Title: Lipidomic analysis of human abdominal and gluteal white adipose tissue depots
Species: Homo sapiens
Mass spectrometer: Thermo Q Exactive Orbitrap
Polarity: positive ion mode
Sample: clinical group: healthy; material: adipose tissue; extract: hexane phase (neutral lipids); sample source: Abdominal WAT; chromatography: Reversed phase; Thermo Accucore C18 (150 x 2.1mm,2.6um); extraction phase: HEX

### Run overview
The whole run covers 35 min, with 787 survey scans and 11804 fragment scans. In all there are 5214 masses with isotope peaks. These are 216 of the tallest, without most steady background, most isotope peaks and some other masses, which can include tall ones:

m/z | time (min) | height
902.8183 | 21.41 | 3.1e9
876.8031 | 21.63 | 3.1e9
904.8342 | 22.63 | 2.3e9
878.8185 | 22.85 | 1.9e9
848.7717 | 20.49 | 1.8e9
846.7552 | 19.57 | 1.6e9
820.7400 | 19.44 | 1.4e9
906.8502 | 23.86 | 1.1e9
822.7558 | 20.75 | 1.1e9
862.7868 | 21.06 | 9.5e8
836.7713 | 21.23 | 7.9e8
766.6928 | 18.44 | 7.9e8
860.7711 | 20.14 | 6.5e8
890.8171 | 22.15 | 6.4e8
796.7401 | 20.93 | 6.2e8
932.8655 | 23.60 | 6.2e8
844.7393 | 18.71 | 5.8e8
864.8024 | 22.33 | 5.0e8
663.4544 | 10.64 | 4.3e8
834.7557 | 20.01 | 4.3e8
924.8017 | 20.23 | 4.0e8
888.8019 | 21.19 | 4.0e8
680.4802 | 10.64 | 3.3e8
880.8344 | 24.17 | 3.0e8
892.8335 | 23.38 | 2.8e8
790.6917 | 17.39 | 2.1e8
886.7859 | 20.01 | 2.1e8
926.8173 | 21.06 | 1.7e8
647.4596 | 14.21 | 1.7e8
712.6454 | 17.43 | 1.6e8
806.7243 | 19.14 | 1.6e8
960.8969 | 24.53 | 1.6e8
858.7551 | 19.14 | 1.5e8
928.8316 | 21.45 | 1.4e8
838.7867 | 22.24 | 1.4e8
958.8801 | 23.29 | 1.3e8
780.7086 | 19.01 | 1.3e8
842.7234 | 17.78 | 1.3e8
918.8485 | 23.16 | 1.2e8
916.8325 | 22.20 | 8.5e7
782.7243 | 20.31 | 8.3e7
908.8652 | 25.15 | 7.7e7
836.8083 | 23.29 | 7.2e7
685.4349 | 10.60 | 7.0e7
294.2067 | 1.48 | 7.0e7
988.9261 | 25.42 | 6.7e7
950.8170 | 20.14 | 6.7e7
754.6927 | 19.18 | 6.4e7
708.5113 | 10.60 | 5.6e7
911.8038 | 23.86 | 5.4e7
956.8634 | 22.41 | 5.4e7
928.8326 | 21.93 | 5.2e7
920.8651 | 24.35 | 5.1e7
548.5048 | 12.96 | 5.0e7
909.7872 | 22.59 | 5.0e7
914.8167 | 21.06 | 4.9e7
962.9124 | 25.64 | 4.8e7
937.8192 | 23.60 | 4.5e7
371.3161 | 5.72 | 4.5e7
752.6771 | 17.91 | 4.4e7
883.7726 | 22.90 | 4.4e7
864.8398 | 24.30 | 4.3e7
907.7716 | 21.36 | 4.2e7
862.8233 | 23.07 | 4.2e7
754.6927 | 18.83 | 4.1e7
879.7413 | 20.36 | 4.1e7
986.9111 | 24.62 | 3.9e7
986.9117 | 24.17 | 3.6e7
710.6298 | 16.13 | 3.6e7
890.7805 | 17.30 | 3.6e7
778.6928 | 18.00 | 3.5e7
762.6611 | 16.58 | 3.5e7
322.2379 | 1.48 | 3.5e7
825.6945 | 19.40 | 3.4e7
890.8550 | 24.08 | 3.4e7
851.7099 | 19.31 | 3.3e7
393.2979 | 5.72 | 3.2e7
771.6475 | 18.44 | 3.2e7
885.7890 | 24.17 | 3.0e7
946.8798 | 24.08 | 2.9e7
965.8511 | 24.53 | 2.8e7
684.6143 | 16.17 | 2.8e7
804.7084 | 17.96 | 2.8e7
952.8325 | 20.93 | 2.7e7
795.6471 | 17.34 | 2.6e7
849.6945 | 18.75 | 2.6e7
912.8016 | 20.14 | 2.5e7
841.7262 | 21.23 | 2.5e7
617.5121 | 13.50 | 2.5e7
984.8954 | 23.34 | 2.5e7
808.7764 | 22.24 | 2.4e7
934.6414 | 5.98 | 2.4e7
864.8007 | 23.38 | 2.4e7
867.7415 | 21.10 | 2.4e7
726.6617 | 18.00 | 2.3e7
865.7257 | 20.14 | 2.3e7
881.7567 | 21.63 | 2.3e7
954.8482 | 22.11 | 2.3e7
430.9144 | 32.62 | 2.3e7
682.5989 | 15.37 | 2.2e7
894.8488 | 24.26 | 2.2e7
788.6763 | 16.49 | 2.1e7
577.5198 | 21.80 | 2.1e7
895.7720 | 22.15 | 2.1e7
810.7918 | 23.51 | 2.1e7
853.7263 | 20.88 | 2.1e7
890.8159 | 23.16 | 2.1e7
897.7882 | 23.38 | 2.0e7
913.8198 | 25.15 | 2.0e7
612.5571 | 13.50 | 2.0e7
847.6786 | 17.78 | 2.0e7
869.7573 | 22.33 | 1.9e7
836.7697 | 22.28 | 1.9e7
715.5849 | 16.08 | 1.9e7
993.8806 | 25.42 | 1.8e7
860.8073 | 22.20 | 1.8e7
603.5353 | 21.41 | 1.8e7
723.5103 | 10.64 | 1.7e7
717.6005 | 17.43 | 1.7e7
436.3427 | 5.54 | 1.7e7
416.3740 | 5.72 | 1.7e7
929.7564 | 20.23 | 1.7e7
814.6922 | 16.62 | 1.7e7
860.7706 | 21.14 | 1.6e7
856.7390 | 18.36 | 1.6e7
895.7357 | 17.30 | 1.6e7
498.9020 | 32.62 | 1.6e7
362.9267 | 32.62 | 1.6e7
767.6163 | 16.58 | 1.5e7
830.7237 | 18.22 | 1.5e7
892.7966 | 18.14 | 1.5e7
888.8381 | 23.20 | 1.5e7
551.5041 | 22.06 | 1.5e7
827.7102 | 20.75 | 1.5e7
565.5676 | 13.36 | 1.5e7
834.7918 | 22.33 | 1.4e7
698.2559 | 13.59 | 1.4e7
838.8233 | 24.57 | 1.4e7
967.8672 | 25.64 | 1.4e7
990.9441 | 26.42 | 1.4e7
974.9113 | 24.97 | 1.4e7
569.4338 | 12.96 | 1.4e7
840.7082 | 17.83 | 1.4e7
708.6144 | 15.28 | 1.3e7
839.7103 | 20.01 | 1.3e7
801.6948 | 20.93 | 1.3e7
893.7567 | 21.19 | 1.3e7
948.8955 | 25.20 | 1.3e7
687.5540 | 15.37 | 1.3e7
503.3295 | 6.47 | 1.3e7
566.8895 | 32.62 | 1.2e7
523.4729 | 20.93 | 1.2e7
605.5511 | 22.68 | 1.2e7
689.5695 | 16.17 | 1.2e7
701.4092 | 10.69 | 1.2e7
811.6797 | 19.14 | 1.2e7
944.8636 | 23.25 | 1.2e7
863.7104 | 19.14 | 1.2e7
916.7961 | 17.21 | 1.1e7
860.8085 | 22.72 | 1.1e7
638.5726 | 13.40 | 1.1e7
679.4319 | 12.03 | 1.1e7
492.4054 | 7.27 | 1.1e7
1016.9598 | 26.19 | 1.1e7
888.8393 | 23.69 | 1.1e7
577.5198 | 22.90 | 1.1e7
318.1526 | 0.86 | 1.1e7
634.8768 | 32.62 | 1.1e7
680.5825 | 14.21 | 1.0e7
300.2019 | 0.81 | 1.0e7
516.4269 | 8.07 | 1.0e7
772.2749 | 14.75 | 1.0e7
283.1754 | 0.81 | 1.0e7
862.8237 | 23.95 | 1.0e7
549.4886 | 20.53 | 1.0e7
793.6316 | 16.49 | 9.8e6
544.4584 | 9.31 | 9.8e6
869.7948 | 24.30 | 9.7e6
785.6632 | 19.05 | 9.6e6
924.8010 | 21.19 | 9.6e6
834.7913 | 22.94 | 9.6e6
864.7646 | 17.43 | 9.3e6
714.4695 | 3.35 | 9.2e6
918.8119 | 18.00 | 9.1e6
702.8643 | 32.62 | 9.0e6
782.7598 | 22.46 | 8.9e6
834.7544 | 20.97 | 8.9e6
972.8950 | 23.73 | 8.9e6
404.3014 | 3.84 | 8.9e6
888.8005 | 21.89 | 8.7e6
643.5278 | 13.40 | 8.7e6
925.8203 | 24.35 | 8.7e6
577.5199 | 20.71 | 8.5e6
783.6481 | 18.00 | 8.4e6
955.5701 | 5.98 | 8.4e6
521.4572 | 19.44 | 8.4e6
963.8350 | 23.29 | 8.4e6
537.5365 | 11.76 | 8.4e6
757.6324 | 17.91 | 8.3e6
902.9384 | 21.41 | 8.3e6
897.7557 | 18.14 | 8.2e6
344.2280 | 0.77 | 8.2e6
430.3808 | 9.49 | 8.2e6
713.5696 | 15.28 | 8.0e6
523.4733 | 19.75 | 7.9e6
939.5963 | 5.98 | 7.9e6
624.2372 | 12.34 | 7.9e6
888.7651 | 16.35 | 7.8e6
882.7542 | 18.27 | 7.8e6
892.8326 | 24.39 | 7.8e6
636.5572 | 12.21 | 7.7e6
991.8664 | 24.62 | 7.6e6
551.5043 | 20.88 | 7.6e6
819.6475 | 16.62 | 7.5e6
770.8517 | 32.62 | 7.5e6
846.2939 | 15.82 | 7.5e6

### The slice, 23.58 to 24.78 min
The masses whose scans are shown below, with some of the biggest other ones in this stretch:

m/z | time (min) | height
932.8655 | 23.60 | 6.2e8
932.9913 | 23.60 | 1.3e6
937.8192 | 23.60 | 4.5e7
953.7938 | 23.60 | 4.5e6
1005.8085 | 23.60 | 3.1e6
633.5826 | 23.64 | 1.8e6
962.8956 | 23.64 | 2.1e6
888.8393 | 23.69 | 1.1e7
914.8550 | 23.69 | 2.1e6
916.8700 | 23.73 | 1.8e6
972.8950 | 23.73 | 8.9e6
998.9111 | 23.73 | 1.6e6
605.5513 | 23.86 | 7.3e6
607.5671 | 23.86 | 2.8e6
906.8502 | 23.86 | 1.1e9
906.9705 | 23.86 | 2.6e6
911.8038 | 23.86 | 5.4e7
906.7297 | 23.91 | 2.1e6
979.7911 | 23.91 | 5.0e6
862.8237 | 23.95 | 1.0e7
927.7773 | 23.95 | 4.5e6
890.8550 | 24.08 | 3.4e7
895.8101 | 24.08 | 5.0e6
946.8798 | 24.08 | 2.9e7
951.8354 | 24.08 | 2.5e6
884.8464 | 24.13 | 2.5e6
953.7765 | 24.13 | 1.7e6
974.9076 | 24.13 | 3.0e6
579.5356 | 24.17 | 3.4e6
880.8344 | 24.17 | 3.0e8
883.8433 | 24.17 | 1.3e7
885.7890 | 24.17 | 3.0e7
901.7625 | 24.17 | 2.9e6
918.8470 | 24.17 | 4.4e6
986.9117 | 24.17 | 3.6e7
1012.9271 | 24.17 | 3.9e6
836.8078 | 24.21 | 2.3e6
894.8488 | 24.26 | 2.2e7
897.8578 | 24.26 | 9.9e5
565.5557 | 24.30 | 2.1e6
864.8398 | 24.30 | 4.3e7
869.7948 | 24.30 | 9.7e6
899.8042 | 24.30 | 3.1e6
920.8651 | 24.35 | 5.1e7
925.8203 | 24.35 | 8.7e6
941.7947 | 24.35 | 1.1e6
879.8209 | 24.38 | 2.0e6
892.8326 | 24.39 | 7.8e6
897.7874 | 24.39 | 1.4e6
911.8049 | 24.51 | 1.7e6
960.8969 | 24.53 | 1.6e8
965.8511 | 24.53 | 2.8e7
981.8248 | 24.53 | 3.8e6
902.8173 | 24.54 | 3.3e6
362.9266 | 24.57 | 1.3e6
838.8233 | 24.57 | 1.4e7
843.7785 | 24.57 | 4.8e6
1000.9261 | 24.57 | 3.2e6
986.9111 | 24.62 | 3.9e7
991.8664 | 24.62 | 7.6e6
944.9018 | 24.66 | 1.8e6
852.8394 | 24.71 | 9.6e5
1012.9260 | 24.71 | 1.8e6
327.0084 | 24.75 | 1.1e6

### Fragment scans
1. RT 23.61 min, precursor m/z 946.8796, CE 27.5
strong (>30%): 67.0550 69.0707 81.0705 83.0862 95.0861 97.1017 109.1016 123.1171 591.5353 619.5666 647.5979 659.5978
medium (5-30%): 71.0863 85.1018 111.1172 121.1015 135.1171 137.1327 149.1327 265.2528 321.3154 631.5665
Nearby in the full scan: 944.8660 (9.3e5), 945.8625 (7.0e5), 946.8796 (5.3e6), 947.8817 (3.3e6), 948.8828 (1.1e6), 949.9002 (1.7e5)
Level 3: TG 57:2 | C60H112O6 | [M+NH4]+.
Peaks: m/z 647.5979 C42H79O4+; m/z 619.5666 C40H75O4+; m/z 591.5353 C38H71O4+; m/z 265.2528 C18H33O+; m/z 149.1327 C11H17+; m/z 137.1327 C10H17+; m/z 111.1172 C8H15+; m/z 109.1016 C8H13+; m/z 97.1017 C7H13+; m/z 95.0861 C7H11+; m/z 85.1018 C6H13+; m/z 83.0862 C6H11+; m/z 81.0705 C6H9+; m/z 71.0863 C5H11+; m/z 69.0707 C5H9+; m/z 67.0550 C5H7+

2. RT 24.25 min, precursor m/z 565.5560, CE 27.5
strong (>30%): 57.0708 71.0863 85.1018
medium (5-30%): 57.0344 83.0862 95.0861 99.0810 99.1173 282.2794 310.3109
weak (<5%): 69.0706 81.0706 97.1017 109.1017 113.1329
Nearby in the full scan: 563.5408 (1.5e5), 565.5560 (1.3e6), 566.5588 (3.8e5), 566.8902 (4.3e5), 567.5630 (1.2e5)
Precursor ion composition C37H73O3+; no structure assigned.
Peaks: m/z 113.1329 C8H17+; m/z 109.1017 C8H13+; m/z 99.1173 C7H15+; m/z 99.0810 C6H11O+; m/z 97.1017 C7H13+; m/z 95.0861 C7H11+; m/z 85.1018 C6H13+; m/z 83.0862 C6H11+; m/z 81.0706 C6H9+; m/z 71.0863 C5H11+; m/z 57.0708 C4H9+; m/z 57.0344 C3H5O+

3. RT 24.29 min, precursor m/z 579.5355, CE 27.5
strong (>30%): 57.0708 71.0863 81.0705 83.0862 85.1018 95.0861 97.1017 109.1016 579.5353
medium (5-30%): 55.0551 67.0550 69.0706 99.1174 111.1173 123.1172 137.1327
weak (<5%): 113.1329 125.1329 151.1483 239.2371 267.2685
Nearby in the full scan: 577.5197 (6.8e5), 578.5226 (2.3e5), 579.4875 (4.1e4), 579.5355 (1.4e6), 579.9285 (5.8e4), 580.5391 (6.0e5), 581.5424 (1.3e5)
Likely formula C37H72O5 ([M+H-H2O]+, ion C37H71O4+). (p = 0.86). Class: Glycerolipids.
Peaks: m/z 579.5353 C37H71O4+ precursor; m/z 239.2371 C16H31O+; m/z 151.1483 C11H19+; m/z 137.1327 C10H17+; m/z 125.1329 C9H17+; m/z 111.1173 C8H15+; m/z 109.1016 C8H13+; m/z 99.1174 C7H15+; m/z 97.1017 C7H13+; m/z 95.0861 C7H11+; m/z 85.1018 C6H13+; m/z 83.0862 C6H11+; m/z 81.0705 C6H9+; m/z 71.0863 C5H11+; m/z 69.0706 C5H9+; m/z 67.0550 C5H7+; m/z 57.0708 C4H9+; m/z 55.0551 C4H7+

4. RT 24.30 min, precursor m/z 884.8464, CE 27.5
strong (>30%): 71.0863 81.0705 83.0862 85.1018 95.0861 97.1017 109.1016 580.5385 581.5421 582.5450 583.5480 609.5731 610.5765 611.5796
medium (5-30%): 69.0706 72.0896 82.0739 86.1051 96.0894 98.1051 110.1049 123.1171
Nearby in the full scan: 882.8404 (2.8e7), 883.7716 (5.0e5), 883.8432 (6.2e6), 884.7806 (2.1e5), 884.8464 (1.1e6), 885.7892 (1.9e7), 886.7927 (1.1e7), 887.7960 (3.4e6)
By mass alone: 109.1016 C8H13+, 97.1017 C7H13+, 95.0861 C7H11+, 85.1018 C6H13+, 83.0862 C6H11+, 81.0705 C6H9+, 71.0863 C5H11+, 69.0706 C5H9+. Formula: undetermined. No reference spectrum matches.

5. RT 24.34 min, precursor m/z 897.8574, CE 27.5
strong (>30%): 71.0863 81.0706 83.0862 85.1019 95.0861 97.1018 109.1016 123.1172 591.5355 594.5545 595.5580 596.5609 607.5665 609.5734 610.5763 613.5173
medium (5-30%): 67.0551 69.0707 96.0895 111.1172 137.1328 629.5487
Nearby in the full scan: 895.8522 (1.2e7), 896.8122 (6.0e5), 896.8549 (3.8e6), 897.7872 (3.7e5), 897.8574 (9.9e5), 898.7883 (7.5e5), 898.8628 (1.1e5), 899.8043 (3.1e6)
Composition C55H113N2O6+; not identified further. This ion alone may not settle the call. (p = 0.92).
Peaks: m/z 629.5487 C36H73N2O6+; m/z 591.5355 C33H71N2O6+; m/z 137.1328 C10H17+; m/z 111.1172 C8H15+; m/z 109.1016 C8H13+; m/z 97.1018 C7H13+; m/z 95.0861 C7H11+; m/z 85.1019 C6H13+; m/z 83.0862 C6H11+; m/z 81.0706 C6H9+; m/z 71.0863 C5H11+; m/z 69.0707 C5H9+; m/z 67.0551 C5H7+

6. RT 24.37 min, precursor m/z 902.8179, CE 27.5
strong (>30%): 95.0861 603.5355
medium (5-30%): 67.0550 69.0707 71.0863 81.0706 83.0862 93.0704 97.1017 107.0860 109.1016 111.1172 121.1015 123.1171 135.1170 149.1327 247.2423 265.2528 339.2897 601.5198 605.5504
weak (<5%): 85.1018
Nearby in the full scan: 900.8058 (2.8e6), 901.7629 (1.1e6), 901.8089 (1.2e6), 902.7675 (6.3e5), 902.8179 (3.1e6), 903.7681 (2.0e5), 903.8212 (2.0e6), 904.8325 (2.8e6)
Ion formula probably C55H109NNaO6+. This ion alone may not settle the call. (p = 0.85).
Peaks: m/z 605.5504 C37H74NaO4+; m/z 603.5355 C37H72NaO4+; m/z 601.5198 C37H70NaO4+; m/z 265.2528 C18H33O+; m/z 247.2423 C18H31+; m/z 149.1327 C11H17+; m/z 111.1172 C8H15+; m/z 109.1016 C8H13+; m/z 107.0860 C8H11+; m/z 97.1017 C7H13+; m/z 95.0861 C7H11+; m/z 93.0704 C7H9+; m/z 85.1018 C6H13+; m/z 83.0862 C6H11+; m/z 81.0706 C6H9+; m/z 71.0863 C5H11+; m/z 69.0707 C5H9+; m/z 67.0550 C5H7+

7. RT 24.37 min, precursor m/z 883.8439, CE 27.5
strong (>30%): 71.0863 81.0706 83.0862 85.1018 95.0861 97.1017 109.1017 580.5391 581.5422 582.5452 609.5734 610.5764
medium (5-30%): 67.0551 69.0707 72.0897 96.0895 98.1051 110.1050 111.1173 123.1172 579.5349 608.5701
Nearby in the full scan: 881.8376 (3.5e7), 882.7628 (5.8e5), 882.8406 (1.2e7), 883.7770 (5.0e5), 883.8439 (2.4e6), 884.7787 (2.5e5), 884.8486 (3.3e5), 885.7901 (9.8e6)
By mass alone: 111.1173 C8H15+, 109.1017 C8H13+, 97.1017 C7H13+, 95.0861 C7H11+, 85.1018 C6H13+, 83.0862 C6H11+, 81.0706 C6H9+, 71.0863 C5H11+, 69.0707 C5H9+, 67.0551 C5H7+. Formula: undetermined. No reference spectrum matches.

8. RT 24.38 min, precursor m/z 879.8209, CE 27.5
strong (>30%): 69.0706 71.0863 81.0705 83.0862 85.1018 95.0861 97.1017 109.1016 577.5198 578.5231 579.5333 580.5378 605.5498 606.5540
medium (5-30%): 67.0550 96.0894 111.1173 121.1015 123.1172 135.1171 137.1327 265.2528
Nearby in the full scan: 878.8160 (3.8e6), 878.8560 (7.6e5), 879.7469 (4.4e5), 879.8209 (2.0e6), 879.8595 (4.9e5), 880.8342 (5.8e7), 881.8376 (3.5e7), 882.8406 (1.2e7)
By mass alone: 137.1327 C10H17+, 111.1173 C8H15+, 109.1016 C8H13+, 97.1017 C7H13+, 95.0861 C7H11+, 85.1018 C6H13+, 83.0862 C6H11+, 81.0705 C6H9+, 71.0863 C5H11+, 69.0706 C5H9+, 67.0550 C5H7+. Formula: undetermined. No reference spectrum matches.

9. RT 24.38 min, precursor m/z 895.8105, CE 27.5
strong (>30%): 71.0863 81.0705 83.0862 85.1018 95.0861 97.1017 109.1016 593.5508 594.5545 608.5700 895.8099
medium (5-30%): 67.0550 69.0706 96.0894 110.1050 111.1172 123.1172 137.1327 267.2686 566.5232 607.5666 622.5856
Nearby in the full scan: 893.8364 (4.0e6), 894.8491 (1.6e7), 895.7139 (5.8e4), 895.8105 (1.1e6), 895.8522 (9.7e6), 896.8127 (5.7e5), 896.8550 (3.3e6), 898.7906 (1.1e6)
Ion formula probably C57H108NaO5+. This ion alone may not settle the call. (p = 0.87) The spectrum may be mixed.
Peaks: m/z 895.8099 C57H108NaO5+ precursor; m/z 593.5508 C36H74NaO4+; m/z 267.2686 C18H35O+; m/z 137.1327 C10H17+; m/z 111.1172 C8H15+; m/z 109.1016 C8H13+; m/z 97.1017 C7H13+; m/z 95.0861 C7H11+; m/z 85.1018 C6H13+; m/z 83.0862 C6H11+; m/z 81.0705 C6H9+; m/z 71.0863 C5H11+; m/z 69.0706 C5H9+; m/z 67.0550 C5H7+

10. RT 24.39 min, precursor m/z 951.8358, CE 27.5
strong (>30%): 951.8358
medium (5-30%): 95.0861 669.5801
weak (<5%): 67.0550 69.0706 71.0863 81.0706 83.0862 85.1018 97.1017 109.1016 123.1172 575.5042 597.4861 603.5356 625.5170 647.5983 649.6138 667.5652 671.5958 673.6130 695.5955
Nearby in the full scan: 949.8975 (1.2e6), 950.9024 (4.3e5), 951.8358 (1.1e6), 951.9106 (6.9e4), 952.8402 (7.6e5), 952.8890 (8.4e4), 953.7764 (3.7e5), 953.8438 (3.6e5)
This mass peaks at the same time as that of scan 1, and the two masses fit one molecule, C60H112O6, as [M+NH4]+ there and [M+Na]+ here. That would make the ion C60H112NaO6+.
Peaks: m/z 951.8358 C60H112NaO6+ precursor; m/z 673.6130 C42H82NaO4+; m/z 671.5958 C42H80NaO4+; m/z 669.5801 C42H78NaO4+; m/z 667.5652 C42H76NaO4+; m/z 597.4861 C37H66NaO4+; m/z 109.1016 C8H13+; m/z 97.1017 C7H13+; m/z 95.0861 C7H11+; m/z 85.1018 C6H13+; m/z 83.0862 C6H11+; m/z 81.0706 C6H9+; m/z 71.0863 C5H11+; m/z 69.0706 C5H9+; m/z 67.0550 C5H7+

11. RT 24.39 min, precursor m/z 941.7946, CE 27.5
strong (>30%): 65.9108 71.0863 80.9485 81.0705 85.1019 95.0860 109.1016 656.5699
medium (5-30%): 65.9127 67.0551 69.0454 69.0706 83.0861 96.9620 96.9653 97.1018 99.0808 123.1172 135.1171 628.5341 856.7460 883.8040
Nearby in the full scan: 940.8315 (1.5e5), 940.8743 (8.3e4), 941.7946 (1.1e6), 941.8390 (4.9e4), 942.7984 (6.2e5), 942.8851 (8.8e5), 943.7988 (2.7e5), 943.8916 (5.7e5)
Ion formula probably C58H110KO6+.
Peaks: m/z 856.7460 C57H101KO2+•; m/z 109.1016 C8H13+; m/z 99.0808 C6H11O+; m/z 97.1018 C7H13+; m/z 95.0860 C7H11+; m/z 85.1019 C6H13+; m/z 83.0861 C6H11+; m/z 81.0705 C6H9+; m/z 71.0863 C5H11+; m/z 69.0706 C5H9+; m/z 67.0551 C5H7+

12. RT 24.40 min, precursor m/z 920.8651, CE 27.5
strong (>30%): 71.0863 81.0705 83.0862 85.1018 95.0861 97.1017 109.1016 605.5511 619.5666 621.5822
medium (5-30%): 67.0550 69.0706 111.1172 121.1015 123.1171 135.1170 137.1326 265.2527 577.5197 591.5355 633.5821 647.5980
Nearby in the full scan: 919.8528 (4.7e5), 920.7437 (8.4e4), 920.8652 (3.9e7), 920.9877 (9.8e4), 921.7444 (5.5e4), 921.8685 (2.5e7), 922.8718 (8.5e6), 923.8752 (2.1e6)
Appears at about the same time as scan 11, and together they fit one molecule, C58H110O6, as [M+K]+ there and [M+NH4]+ here. triacylglycerol; TG 55:1; C58H110O6; [M+NH4]+.
Peaks: m/z 647.5980 C42H79O4+; m/z 619.5666 C40H75O4+; m/z 605.5511 C39H73O4+; m/z 591.5355 C38H71O4+; m/z 577.5197 C37H69O4+; m/z 137.1326 C10H17+; m/z 111.1172 C8H15+; m/z 109.1016 C8H13+; m/z 97.1017 C7H13+; m/z 95.0861 C7H11+; m/z 85.1018 C6H13+; m/z 83.0862 C6H11+; m/z 81.0705 C6H9+; m/z 71.0863 C5H11+; m/z 69.0706 C5H9+; m/z 67.0550 C5H7+

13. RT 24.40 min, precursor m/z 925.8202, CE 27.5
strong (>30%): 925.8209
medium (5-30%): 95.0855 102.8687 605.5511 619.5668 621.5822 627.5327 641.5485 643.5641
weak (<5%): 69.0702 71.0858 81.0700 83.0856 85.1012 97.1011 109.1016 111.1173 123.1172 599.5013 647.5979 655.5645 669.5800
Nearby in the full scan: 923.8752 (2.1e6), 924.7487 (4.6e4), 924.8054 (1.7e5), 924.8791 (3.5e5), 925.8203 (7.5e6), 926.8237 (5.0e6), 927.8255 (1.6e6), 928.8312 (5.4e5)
Comes out with scan 12, and the two masses fit one molecule, C58H110O6, as [M+NH4]+ there and [M+Na]+ here. That would make the ion C58H110NaO6+.
Peaks: m/z 925.8209 C58H110NaO6+ precursor; m/z 669.5800 C42H78NaO4+; m/z 655.5645 C41H76NaO4+; m/z 643.5641 C40H76NaO4+; m/z 641.5485 C40H74NaO4+; m/z 111.1173 C8H15+; m/z 109.1016 C8H13+; m/z 97.1011 C7H13+; m/z 95.0855 C7H11+; m/z 85.1012 C6H13+; m/z 83.0856 C6H11+; m/z 81.0700 C6H9+; m/z 71.0858 C5H11+; m/z 69.0702 C5H9+

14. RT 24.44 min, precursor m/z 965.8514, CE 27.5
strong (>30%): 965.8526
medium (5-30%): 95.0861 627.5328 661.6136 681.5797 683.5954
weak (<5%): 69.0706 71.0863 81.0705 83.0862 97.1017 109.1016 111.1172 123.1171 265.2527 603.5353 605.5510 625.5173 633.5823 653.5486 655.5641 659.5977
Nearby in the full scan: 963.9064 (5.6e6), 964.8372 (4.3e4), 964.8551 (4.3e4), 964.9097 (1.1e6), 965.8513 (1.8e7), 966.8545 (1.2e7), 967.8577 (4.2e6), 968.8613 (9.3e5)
Composition C61H114NaO6+; not identified further. (p = 0.91). Class: Glycerolipids.
Peaks: m/z 965.8526 C61H114NaO6+ precursor; m/z 659.5977 C41H80NaO4+; m/z 653.5486 C41H74NaO4+; m/z 627.5328 C39H72NaO4+; m/z 625.5173 C39H70NaO4+; m/z 111.1172 C8H15+; m/z 109.1016 C8H13+; m/z 97.1017 C7H13+; m/z 95.0861 C7H11+; m/z 83.0862 C6H11+; m/z 81.0705 C6H9+; m/z 71.0863 C5H11+; m/z 69.0706 C5H9+

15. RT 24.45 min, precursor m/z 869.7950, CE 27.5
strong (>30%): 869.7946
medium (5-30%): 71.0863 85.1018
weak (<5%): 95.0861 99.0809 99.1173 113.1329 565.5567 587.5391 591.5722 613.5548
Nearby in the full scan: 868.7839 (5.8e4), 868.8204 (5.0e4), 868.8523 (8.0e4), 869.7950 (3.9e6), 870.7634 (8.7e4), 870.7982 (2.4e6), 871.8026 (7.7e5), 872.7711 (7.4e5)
Ion formula probably C55H106NaO5+.
Peaks: m/z 869.7946 C55H106NaO5+ precursor; m/z 613.5548 C39H74NaO3+; m/z 587.5391 C37H72NaO3+; m/z 565.5567 C37H73O3+; m/z 113.1329 C8H17+; m/z 99.1173 C7H15+; m/z 99.0809 C6H11O+; m/z 95.0861 C7H11+; m/z 85.1018 C6H13+; m/z 71.0863 C5H11+

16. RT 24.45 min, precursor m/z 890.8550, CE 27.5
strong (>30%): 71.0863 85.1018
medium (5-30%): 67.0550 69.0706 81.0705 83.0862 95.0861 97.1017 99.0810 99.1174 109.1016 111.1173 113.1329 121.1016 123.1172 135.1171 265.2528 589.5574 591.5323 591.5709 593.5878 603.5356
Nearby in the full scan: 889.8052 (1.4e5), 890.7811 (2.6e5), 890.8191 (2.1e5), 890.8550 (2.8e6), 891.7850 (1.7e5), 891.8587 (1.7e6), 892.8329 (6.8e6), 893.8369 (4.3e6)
Ion formula probably C57H112NO5+.
Peaks: m/z 593.5878 C39H77O3+; m/z 589.5574 C39H73O3+; m/z 265.2528 C18H33O+; m/z 113.1329 C8H17+; m/z 111.1173 C8H15+; m/z 109.1016 C8H13+; m/z 99.1174 C7H15+; m/z 99.0810 C6H11O+; m/z 97.1017 C7H13+; m/z 95.0861 C7H11+; m/z 85.1018 C6H13+; m/z 83.0862 C6H11+; m/z 81.0705 C6H9+; m/z 71.0863 C5H11+; m/z 69.0706 C5H9+; m/z 67.0550 C5H7+

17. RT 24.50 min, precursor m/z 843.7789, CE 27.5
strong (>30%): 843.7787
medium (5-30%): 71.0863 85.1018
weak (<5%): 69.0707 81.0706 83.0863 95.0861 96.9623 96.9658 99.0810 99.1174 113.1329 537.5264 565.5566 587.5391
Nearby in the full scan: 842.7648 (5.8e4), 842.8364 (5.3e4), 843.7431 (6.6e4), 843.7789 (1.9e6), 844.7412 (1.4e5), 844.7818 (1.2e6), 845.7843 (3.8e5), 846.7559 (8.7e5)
Likely formula C53H104O5 ([M+Na]+, ion C53H104NaO5+). (p = 0.86). Class: Glycerolipids.
Peaks: m/z 843.7787 C53H104NaO5+ precursor; m/z 587.5391 C37H72NaO3+; m/z 565.5566 C37H73O3+; m/z 537.5264 C35H69O3+; m/z 113.1329 C8H17+; m/z 99.1174 C7H15+; m/z 99.0810 C6H11O+; m/z 95.0861 C7H11+; m/z 85.1018 C6H13+; m/z 83.0863 C6H11+; m/z 81.0706 C6H9+; m/z 71.0863 C5H11+; m/z 69.0707 C5H9+

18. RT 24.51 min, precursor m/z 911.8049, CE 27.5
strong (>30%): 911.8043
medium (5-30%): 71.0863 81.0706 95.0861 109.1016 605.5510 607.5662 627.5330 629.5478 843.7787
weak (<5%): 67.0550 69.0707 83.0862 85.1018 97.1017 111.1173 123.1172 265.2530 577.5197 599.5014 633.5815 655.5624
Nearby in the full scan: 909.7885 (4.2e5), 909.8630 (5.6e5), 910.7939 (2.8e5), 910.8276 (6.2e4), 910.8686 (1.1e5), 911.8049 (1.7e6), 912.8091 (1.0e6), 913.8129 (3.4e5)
Ion formula probably C57H108NaO6+. (p = 0.59). Class: Glycerolipids.
Peaks: m/z 911.8043 C57H108NaO6+ precursor; m/z 843.7787 C53H104NaO5+ (C4H4O lost); m/z 633.5815 C39H78NaO4+; m/z 627.5330 C39H72NaO4+; m/z 607.5662 C37H76NaO4+; m/z 265.2530 C18H33O+; m/z 111.1173 C8H15+; m/z 109.1016 C8H13+; m/z 97.1017 C7H13+; m/z 95.0861 C7H11+; m/z 85.1018 C6H13+; m/z 83.0862 C6H11+; m/z 81.0706 C6H9+; m/z 71.0863 C5H11+; m/z 69.0707 C5H9+; m/z 67.0550 C5H7+

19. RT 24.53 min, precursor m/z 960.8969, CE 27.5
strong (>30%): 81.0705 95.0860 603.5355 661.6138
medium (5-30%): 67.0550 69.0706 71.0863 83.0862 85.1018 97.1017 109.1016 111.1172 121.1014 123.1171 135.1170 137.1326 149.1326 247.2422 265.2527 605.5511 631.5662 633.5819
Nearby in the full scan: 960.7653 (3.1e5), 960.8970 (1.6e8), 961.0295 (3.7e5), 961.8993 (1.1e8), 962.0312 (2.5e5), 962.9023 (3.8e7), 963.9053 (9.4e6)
Elutes with scan 14, and together they fit one molecule, C61H114O6, as [M+Na]+ there and [M+NH4]+ here. Level 3: TG 58:2 | C61H114O6 | [M+NH4]+.
Peaks: m/z 661.6138 C43H81O4+; m/z 605.5511 C39H73O4+; m/z 603.5355 C39H71O4+; m/z 149.1326 C11H17+; m/z 137.1326 C10H17+; m/z 111.1172 C8H15+; m/z 109.1016 C8H13+; m/z 97.1017 C7H13+; m/z 95.0860 C7H11+; m/z 85.1018 C6H13+; m/z 83.0862 C6H11+; m/z 81.0705 C6H9+; m/z 71.0863 C5H11+; m/z 69.0706 C5H9+; m/z 67.0550 C5H7+

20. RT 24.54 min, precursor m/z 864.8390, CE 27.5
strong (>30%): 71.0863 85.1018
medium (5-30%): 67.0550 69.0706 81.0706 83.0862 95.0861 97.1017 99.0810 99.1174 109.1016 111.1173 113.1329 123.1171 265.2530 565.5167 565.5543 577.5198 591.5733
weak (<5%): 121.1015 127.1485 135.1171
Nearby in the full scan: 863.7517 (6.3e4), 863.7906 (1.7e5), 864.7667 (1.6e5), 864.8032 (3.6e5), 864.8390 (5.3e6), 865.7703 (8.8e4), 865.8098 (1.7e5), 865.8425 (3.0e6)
Ion formula probably C55H110NO5+.
Peaks: m/z 591.5733 C39H75O3+; m/z 265.2530 C18H33O+; m/z 127.1485 C9H19+; m/z 113.1329 C8H17+; m/z 111.1173 C8H15+; m/z 109.1016 C8H13+; m/z 99.1174 C7H15+; m/z 99.0810 C6H11O+; m/z 97.1017 C7H13+; m/z 95.0861 C7H11+; m/z 85.1018 C6H13+; m/z 83.0862 C6H11+; m/z 81.0706 C6H9+; m/z 71.0863 C5H11+; m/z 69.0706 C5H9+; m/z 67.0550 C5H7+

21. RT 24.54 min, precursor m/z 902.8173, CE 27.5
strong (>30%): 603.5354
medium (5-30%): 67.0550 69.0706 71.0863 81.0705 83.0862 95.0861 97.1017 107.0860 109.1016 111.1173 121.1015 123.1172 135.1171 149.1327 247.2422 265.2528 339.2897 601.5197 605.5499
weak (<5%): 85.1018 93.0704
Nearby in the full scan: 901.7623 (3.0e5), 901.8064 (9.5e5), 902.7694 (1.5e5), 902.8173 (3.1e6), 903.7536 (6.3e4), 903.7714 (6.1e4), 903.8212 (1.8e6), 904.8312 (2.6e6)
Ion formula probably C55H109NNaO6+. This ion alone may not settle the call. (p = 0.87).
Peaks: m/z 605.5499 C37H74NaO4+; m/z 603.5354 C37H72NaO4+; m/z 601.5197 C37H70NaO4+; m/z 265.2528 C18H33O+; m/z 247.2422 C18H31+; m/z 149.1327 C11H17+; m/z 111.1173 C8H15+; m/z 109.1016 C8H13+; m/z 107.0860 C8H11+; m/z 97.1017 C7H13+; m/z 95.0861 C7H11+; m/z 93.0704 C7H9+; m/z 85.1018 C6H13+; m/z 83.0862 C6H11+; m/z 81.0705 C6H9+; m/z 71.0863 C5H11+; m/z 69.0706 C5H9+; m/z 67.0550 C5H7+

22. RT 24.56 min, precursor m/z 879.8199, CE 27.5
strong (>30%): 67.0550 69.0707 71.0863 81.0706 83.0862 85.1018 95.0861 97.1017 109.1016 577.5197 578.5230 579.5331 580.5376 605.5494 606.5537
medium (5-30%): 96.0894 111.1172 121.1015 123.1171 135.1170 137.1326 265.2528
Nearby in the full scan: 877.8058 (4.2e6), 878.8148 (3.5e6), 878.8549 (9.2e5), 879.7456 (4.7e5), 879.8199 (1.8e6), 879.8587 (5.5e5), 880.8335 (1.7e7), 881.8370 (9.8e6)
By mass alone: 137.1326 C10H17+, 111.1172 C8H15+, 109.1016 C8H13+, 97.1017 C7H13+, 95.0861 C7H11+, 85.1018 C6H13+, 83.0862 C6H11+, 81.0706 C6H9+, 71.0863 C5H11+, 69.0707 C5H9+, 67.0550 C5H7+. Formula: undetermined. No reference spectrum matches.

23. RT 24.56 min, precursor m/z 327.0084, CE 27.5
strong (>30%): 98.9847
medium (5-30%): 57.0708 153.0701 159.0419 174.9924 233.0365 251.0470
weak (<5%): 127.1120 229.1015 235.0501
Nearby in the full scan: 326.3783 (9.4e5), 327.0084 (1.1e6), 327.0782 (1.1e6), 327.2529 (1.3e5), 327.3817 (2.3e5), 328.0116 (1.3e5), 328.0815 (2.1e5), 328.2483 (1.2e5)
Ion formula probably C9H19Cl3O4P+. (p = 0.88) Class: Organic phosphoric acids and derivatives. The spectrum may be mixed.
Peaks: m/z 57.0708 C4H9+

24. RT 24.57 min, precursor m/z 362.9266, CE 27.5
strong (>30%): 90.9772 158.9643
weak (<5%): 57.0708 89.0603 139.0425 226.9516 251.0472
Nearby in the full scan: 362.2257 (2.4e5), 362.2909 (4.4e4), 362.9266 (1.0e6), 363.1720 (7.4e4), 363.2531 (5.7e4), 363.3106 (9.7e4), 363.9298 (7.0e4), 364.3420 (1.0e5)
Reads as salt cluster ion. (p = 0.94)

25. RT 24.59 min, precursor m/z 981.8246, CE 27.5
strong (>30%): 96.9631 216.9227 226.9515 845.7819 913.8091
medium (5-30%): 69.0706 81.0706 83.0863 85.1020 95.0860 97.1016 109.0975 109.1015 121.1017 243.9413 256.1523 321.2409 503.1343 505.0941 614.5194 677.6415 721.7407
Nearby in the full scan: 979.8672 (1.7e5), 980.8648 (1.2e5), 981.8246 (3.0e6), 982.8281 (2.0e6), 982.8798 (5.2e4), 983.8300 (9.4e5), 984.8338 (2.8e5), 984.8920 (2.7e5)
Appears at about the same time as scan 19, and the two masses fit one molecule, C61H114O6, as [M+NH4]+ there and [M+K]+ here. The ion is then C61H114KO6+.

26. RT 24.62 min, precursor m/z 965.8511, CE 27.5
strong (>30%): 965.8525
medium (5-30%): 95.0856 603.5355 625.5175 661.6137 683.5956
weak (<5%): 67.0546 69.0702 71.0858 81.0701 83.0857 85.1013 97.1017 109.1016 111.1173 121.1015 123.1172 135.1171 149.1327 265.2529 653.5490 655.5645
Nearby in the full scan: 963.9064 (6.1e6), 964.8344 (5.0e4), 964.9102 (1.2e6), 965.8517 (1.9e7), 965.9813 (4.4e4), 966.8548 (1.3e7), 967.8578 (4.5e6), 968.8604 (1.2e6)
Appears at about the same time as scan 19, and together they fit one molecule, C61H114O6, as [M+NH4]+ there and [M+Na]+ here. The ion is then C61H114NaO6+.
Peaks: m/z 965.8525 C61H114NaO6+ precursor; m/z 683.5956 C43H80NaO4+; m/z 655.5645 C41H76NaO4+; m/z 653.5490 C41H74NaO4+; m/z 625.5175 C39H70NaO4+; m/z 265.2529 C18H33O+; m/z 149.1327 C11H17+; m/z 111.1173 C8H15+; m/z 109.1016 C8H13+; m/z 97.1017 C7H13+; m/z 95.0856 C7H11+; m/z 85.1013 C6H13+; m/z 83.0857 C6H11+; m/z 81.0701 C6H9+; m/z 71.0858 C5H11+; m/z 69.0702 C5H9+; m/z 67.0546 C5H7+

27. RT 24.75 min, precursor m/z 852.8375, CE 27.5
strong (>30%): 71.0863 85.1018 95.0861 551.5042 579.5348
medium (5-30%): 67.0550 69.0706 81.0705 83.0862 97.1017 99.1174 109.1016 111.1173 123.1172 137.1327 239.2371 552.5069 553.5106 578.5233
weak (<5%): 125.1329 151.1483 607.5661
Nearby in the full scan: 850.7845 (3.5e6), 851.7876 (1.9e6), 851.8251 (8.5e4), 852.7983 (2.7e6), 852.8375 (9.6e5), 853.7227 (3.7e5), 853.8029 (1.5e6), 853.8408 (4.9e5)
Ion formula probably C54H110NO5+. (p = 0.78) The spectrum may be mixed.
Peaks: m/z 239.2371 C16H31O+; m/z 151.1483 C11H19+; m/z 137.1327 C10H17+; m/z 111.1173 C8H15+; m/z 109.1016 C8H13+; m/z 99.1174 C7H15+; m/z 97.1017 C7H13+; m/z 95.0861 C7H11+; m/z 85.1018 C6H13+; m/z 83.0862 C6H11+; m/z 81.0705 C6H9+; m/z 71.0863 C5H11+; m/z 69.0706 C5H9+; m/z 67.0550 C5H7+

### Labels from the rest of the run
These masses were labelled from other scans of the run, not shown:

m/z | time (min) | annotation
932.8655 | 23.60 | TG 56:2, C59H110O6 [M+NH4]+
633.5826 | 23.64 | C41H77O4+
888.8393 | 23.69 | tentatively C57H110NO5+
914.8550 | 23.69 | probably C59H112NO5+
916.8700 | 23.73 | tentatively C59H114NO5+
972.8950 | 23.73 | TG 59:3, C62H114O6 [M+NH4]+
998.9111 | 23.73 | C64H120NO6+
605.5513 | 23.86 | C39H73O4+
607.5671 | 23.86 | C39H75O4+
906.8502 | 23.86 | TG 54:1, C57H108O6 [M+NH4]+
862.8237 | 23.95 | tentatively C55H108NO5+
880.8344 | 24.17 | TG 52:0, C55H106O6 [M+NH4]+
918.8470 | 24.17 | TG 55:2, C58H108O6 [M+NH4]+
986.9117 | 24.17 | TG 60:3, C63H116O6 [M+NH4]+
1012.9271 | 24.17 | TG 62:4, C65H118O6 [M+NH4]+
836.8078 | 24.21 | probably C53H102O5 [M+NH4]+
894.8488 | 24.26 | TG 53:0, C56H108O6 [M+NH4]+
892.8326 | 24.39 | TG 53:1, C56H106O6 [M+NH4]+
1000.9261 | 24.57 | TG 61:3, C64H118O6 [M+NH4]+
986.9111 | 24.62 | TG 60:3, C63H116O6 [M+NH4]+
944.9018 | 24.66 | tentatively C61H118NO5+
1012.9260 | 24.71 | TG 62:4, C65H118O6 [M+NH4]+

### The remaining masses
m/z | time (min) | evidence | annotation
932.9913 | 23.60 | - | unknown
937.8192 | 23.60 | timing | probably [M+Na]+ of the molecule that gives 932.8655 (TG 56:2)
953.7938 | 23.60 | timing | probably [M+K]+ of the molecule that gives 932.8655 (TG 56:2)
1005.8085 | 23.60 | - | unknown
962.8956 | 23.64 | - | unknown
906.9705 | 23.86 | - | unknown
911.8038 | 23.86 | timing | probably [M+Na]+ of the molecule that gives 906.8502 (TG 54:1)
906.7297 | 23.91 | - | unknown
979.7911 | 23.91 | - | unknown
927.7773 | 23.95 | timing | probably [M+K]+ of the molecule that gives 906.8502 (TG 54:1)
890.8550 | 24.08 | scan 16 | tentatively C57H112NO5+
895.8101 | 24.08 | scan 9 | tentatively C57H108NaO5+ (the spectrum may be mixed)
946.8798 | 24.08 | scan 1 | TG 57:2, C60H112O6 [M+NH4]+
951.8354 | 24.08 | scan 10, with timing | probably [M+Na]+ of the molecule that gives 946.8798 (TG 57:2)
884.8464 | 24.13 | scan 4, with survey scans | probably an isotope peak of 880.8344
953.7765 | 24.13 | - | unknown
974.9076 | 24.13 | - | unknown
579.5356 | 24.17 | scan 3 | probably C37H72O5 [M+H-H2O]+
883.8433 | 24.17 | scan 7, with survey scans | probably an isotope peak of 880.8344
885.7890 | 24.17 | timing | probably [M+Na]+ of the molecule that gives 880.8344 (TG 52:0)
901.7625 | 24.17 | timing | probably [M+K]+ of the molecule that gives 880.8344 (TG 52:0)
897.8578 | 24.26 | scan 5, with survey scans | probably an isotope peak of 894.8488, and not the ion that its scan alone suggests
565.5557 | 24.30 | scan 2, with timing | C37H73O3+, probably an in-source fragment of the molecule that gives 869.7948 (tentatively C55H106NaO5+)
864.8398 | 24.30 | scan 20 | tentatively C55H110NO5+
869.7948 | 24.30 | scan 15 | tentatively C55H106NaO5+
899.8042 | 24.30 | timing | probably [M+Na]+ of the molecule that gives 894.8488 (TG 53:0)
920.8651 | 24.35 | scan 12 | TG 55:1, C58H110O6 [M+NH4]+
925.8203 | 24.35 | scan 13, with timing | probably [M+Na]+ of the molecule that gives 920.8651 (TG 55:1)
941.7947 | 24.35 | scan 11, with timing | probably [M+K]+ of the molecule that gives 920.8651 (TG 55:1)
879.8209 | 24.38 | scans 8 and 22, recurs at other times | unknown (perhaps background, or a peak's tail)
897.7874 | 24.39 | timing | probably [M+Na]+ of the molecule that gives 892.8326 (TG 53:1)
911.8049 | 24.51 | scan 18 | tentatively C57H108NaO6+
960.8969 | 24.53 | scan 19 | TG 58:2, C61H114O6 [M+NH4]+
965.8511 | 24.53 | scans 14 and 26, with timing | probably [M+Na]+ of the molecule that gives 960.8969 (TG 58:2)
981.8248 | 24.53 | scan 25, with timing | probably [M+K]+ of the molecule that gives 960.8969 (TG 58:2)
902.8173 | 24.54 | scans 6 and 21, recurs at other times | tentatively C55H109NNaO6+ (perhaps background, or a peak's tail)
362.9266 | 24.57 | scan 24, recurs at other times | probably a salt cluster ion (perhaps background, or a peak's tail)
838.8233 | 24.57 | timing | probably [M+NH4]+ of the molecule that gives 843.7785 (C53H104O5)
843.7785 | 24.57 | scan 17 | probably C53H104O5 [M+Na]+
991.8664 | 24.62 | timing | probably [M+Na]+ of the molecule that gives 986.9111 (TG 60:3)
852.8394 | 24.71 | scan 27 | tentatively C54H110NO5+ (the spectrum may be mixed)
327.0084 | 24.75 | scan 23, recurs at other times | tentatively C9H19Cl3O4P+ (the spectrum may be mixed) (perhaps background, or a peak's tail)

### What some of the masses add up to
- At 23.60 min, 3 masses probably come from one molecule, TG 56:2 (C59H110O6): 932.8655 [M+NH4]+, 937.8192 [M+Na]+ and 953.7938 [M+K]+.
- At 23.86 min, 3 masses probably come from one molecule, TG 54:1 (C57H108O6): 906.8502 [M+NH4]+, 911.8038 [M+Na]+ and 927.7773 [M+K]+.
- At 24.08 min, 2 masses probably come from one molecule, TG 57:2 (C60H112O6): 946.8798 [M+NH4]+ and 951.8354 [M+Na]+.
- At 24.17 min, 3 masses probably come from one molecule, TG 52:0 (C55H106O6): 880.8344 [M+NH4]+, 885.7890 [M+Na]+ and 901.7625 [M+K]+.
- At 24.26 min, 2 masses probably come from one molecule, TG 53:0 (C56H108O6): 894.8488 [M+NH4]+ and 899.8042 [M+Na]+.
- At 24.35 min, 3 masses probably come from one molecule, TG 55:1 (C58H110O6): 920.8651 [M+NH4]+, 925.8203 [M+Na]+ and 941.7947 [M+K]+.
- At 24.39 min, 2 masses probably come from one molecule, TG 53:1 (C56H106O6): 892.8326 [M+NH4]+ and 897.7874 [M+Na]+.
- At 24.53 min, 3 masses probably come from one molecule, TG 58:2 (C61H114O6): 960.8969 [M+NH4]+, 965.8511 [M+Na]+ and 981.8248 [M+K]+.
- At 24.57 min, 2 masses probably come from one molecule, C53H104O5: 843.7785 [M+Na]+ and 838.8233 [M+NH4]+.
- At 24.62 min, 2 masses probably come from one molecule, TG 60:3 (C63H116O6): 986.9111 [M+NH4]+ and 991.8664 [M+Na]+.